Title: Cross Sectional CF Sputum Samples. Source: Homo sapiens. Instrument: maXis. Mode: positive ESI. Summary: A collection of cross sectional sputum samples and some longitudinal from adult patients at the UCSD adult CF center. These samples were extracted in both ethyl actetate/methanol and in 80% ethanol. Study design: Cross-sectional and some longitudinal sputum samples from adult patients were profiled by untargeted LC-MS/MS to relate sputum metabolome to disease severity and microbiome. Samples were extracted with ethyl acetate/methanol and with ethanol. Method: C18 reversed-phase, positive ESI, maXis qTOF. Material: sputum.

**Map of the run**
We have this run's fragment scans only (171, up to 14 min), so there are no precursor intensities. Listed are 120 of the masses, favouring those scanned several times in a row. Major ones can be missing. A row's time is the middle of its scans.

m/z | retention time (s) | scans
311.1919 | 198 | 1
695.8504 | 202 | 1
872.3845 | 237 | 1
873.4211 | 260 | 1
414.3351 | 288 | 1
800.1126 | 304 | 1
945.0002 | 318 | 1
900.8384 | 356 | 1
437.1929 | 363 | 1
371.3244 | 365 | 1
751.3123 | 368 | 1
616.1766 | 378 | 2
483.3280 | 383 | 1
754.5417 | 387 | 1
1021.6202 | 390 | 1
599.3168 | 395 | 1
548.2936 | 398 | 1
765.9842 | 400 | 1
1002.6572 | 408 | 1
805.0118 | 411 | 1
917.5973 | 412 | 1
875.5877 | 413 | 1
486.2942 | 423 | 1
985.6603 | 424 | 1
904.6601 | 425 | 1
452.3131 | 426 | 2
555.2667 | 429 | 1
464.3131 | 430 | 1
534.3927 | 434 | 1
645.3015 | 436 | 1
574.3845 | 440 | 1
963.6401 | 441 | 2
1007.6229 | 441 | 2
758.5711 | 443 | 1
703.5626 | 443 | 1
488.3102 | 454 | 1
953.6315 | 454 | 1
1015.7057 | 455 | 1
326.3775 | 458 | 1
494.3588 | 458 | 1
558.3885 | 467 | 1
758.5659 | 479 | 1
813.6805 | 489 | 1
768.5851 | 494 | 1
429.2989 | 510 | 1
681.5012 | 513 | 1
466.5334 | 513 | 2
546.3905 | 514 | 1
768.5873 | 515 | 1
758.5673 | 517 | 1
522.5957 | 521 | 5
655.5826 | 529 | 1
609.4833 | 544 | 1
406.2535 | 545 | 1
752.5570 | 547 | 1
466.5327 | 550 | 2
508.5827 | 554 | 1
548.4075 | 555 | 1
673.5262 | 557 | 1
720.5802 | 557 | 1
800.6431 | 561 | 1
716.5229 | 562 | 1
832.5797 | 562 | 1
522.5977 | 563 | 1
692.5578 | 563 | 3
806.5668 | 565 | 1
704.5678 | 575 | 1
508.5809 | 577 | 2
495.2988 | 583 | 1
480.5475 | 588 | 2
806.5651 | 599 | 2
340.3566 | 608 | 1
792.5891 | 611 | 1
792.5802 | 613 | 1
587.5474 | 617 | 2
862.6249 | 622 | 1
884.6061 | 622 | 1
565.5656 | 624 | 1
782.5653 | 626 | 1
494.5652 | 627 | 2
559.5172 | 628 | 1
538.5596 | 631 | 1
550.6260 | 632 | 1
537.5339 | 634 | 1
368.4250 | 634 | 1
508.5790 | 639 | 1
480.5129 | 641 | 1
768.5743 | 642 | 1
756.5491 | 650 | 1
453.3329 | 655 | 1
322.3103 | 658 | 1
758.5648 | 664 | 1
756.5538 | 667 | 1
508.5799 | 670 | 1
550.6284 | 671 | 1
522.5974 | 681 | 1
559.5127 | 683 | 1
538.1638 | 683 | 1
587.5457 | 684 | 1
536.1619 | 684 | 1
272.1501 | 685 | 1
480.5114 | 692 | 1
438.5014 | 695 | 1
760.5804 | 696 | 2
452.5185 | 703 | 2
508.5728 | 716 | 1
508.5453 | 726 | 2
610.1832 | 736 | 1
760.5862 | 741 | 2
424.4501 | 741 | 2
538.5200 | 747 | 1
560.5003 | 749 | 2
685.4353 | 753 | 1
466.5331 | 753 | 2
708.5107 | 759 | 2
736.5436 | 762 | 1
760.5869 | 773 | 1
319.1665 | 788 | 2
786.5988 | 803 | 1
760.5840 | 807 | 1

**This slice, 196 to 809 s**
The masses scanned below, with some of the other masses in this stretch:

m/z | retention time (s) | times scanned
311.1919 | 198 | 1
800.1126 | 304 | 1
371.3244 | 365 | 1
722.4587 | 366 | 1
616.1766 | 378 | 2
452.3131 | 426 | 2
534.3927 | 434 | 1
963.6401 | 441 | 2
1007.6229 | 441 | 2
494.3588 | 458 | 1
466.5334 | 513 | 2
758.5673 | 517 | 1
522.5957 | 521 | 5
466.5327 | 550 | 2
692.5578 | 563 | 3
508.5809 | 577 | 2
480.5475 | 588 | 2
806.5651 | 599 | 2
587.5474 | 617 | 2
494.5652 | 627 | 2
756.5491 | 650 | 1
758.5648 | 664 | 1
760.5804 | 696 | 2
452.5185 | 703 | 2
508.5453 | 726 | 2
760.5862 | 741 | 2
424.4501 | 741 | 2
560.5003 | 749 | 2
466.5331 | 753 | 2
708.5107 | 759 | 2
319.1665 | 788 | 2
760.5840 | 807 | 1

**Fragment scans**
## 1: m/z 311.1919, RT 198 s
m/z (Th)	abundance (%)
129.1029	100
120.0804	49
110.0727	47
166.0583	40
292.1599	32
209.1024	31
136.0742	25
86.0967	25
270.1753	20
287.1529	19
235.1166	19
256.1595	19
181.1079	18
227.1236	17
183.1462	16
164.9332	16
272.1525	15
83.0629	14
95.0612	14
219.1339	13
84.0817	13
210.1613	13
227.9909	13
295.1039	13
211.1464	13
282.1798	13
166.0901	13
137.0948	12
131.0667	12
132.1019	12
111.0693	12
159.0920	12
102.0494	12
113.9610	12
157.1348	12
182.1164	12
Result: Small ions: 129.1029 C6H13N2O+, 120.0804 C8H10N+, 95.0612 C5H7N2+, 86.0967 C5H12N+, 84.0817 C5H10N+. Often a marker: 120.0804 (phenylalanine immonium), 86.0967 (leucine or isoleucine immonium); isomers are possible.

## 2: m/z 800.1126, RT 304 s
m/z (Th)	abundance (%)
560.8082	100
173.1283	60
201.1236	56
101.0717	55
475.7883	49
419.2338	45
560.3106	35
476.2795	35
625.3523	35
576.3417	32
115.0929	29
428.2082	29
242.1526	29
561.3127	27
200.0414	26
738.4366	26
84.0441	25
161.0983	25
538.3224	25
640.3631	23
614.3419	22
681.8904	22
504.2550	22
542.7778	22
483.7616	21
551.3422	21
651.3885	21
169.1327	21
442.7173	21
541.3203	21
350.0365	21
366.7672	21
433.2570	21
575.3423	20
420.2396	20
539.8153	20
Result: Small ions: 101.0717 C4H9N2O+, 84.0441 C4H6NO+. Often a marker: 84.0441 (glutamate or glutamine fragment); isomers are possible.

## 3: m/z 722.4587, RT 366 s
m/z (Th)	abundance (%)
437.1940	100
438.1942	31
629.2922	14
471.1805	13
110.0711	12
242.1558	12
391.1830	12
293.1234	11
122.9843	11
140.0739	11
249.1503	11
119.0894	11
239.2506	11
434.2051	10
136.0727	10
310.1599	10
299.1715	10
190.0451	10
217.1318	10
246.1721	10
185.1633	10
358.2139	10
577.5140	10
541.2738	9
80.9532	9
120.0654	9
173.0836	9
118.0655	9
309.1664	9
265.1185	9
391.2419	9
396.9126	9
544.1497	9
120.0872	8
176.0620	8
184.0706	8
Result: Small ions: 120.0654 C4H10NO3+, 118.0655 C8H8N+.

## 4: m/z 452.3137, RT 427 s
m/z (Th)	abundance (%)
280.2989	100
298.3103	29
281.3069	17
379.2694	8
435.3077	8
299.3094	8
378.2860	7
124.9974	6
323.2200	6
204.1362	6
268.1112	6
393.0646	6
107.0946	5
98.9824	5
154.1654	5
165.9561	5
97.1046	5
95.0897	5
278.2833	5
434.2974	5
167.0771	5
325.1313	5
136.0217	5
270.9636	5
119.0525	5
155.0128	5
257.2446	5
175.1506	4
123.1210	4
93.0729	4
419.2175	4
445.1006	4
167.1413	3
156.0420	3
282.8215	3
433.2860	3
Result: Ion formula C22H47NO6P+; adduct and structure open. Confidence 0.93.
Peaks: 278.2833 C19H36N+; 280.2989 C19H38N+ (C3H9O6P lost); 298.3103 C19H40NO+ (C3H7O5P lost)

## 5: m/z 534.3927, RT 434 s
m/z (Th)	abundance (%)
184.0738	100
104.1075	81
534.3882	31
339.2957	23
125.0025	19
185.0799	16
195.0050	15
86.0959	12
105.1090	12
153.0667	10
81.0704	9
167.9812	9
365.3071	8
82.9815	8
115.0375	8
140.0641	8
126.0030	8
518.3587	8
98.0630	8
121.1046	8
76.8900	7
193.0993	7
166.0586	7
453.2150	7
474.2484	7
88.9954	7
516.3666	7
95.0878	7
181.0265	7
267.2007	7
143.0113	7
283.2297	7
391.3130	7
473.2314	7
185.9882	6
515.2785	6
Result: A weak lead: LPC O-20:2, C28H56NO6P, [M+H]+. Confidence 0.58.
Peaks: 81.0704 C6H9+; 86.0959 C5H12N+; 104.1075 C5H14NO+; 143.0113 C2H8O5P+; 153.0667 C5H14O3P+; 181.0265 C5H10O5P+; 184.0738 C5H15NO4P+; 193.0993 C8H18O3P+; 195.0050 C5H8O6P+; 518.3587 C27H53NO6P+ (CH4 lost); 534.3882 C28H57NO6P+ (precursor)

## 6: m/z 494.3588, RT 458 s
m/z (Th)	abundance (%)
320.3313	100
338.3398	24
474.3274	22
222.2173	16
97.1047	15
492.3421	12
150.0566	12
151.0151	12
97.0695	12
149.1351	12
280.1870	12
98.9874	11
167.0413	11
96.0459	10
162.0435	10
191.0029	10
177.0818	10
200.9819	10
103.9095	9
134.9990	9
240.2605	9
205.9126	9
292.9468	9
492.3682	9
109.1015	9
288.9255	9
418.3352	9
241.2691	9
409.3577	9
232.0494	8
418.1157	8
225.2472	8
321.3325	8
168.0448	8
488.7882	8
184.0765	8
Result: Ranked ion formulas (unconfirmed): C25H53NO6P+ 0.16. Small ions: 109.1015 C8H13+.

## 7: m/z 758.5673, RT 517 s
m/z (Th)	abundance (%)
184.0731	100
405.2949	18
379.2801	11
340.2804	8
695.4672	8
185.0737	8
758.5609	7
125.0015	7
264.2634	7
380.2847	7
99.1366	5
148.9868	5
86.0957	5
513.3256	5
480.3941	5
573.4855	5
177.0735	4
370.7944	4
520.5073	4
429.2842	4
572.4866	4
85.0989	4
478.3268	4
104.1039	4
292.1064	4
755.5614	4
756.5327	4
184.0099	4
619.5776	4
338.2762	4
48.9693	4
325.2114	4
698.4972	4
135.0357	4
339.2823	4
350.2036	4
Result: Lipid: PC 34:2 (C42H80NO8P, [M+H]+).
Peaks: 86.0957 C5H12N+; 184.0731 C5H15NO4P+; 478.3268 C24H49NO6P+; 520.5073 C34H66NO2+; 573.4855 C37H65O4+; 758.5609 C42H81NO8P+ (precursor)

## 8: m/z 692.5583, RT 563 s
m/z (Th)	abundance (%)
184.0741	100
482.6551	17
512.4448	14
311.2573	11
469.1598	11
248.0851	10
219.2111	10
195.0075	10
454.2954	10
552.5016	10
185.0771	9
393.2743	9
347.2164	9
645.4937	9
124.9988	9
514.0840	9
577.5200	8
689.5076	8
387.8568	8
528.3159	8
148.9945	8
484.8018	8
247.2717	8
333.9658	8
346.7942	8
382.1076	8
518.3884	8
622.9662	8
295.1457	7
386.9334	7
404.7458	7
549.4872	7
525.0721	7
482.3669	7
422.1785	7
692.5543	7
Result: Lipid: PC O-30:0 (C38H78NO7P, [M+H]+). Only the total of carbons and double bonds is known.
Peaks: 124.9988 C2H6O4P+; 184.0741 C5H15NO4P+; 219.2111 C16H27+; 295.1457 C16H24O3P+; 311.2573 C19H35O3+; 393.2743 C20H42O5P+; 454.2954 C21H45NO7P+; 549.4872 C35H65O4+; 552.5016 C34H66NO4+; 577.5200 C37H69O4+; 692.5543 C38H79NO7P+ (precursor)

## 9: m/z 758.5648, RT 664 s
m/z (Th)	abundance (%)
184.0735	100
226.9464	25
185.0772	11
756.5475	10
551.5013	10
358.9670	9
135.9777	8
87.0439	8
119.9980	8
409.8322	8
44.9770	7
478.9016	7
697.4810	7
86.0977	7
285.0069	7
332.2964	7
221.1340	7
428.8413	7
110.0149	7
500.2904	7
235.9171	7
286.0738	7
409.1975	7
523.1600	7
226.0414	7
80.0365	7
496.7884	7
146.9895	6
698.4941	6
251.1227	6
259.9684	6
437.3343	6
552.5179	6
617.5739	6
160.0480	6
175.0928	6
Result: [M+H]+ of PC 34:2, C42H80NO8P (rule-based lipid annotation). Sum composition; the individual chains are not resolved.
Peaks: 87.0439 C4H7O2+; 184.0735 C5H15NO4P+; 221.1340 C17H17+; 332.2964 C22H38NO+; 551.5013 C35H67O4+

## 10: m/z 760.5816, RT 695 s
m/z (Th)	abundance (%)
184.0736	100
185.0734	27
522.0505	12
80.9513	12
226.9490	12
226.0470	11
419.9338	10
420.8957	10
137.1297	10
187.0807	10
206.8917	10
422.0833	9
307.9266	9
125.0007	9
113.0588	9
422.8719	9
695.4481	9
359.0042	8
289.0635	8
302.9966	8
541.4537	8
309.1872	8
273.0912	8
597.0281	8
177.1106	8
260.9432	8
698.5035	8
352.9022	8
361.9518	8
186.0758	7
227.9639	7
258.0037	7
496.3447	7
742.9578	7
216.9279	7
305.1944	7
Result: PC 34:1, C42H82NO8P, [M+H]+; phosphatidylcholine by its class-specific fragments. Only the total of carbons and double bonds is known.
Peaks: 113.0588 C6H9O2+; 125.0007 C2H6O4P+; 184.0736 C5H15NO4P+; 226.0470 C6H13NO6P+

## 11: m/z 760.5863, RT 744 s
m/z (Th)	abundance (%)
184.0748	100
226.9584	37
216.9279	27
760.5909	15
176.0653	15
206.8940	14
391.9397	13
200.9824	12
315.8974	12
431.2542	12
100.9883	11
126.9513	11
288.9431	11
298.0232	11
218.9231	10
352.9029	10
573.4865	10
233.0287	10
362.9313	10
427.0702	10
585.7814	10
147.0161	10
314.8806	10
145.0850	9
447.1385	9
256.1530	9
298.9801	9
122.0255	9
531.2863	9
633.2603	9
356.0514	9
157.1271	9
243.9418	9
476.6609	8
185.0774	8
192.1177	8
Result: Level 3: PC 34:1 | C42H82NO8P | [M+H]+. Only the total of carbons and double bonds is known.
Peaks: 145.0850 C7H13O3+; 184.0748 C12H10NO+; 200.9824 C6H4NO5P+•; 256.1530 C13H22NO4+; 431.2542 C22H40O6P+; 760.5909 C42H83NO8P+ (precursor)

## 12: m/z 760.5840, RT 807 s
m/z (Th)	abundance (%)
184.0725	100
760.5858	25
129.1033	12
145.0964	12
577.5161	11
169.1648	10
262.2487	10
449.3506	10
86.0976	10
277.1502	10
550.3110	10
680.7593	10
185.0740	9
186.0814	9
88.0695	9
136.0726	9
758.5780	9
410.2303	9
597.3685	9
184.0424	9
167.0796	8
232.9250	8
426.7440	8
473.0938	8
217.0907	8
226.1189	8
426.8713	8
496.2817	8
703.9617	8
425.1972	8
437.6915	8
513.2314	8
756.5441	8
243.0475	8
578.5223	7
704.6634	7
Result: Level 3: PC 34:1 | C42H82NO8P | [M+H]+.
Peaks: 184.0725 C5H15NO4P+; 226.1189 C8H21NO4P+; 449.3506 C27H47NO4+•; 577.5161 C37H69O4+ (C5H14NO4P lost); 760.5858 C42H83NO8P+ (precursor)

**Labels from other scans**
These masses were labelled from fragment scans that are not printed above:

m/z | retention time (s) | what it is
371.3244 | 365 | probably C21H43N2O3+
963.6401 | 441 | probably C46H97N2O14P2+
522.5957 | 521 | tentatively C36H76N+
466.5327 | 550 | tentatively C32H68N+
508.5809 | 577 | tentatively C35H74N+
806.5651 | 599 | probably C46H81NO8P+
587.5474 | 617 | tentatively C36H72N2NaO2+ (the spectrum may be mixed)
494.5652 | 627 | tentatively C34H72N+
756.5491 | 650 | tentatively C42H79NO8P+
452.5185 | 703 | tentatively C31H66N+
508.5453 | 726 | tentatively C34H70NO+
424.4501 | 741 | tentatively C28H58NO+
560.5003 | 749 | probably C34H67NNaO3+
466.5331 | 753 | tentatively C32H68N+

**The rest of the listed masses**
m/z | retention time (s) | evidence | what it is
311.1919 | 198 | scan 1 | not assigned
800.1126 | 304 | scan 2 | not assigned
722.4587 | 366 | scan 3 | not assigned
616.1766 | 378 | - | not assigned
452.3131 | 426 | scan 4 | C22H47NO6P+
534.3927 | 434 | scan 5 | tentatively LPC O-20:2, C28H56NO6P [M+H]+
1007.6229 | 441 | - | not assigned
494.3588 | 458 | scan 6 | not assigned
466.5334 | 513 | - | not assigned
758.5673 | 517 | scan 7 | PC 34:2, C42H80NO8P [M+H]+
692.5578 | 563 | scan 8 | PC O-30:0, C38H78NO7P [M+H]+
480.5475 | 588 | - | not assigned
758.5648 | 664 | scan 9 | PC 34:2, C42H80NO8P [M+H]+
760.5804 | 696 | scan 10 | PC 34:1, C42H82NO8P [M+H]+
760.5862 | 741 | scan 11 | PC 34:1, C42H82NO8P [M+H]+
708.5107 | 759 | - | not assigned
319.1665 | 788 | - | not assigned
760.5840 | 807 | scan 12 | PC 34:1, C42H82NO8P [M+H]+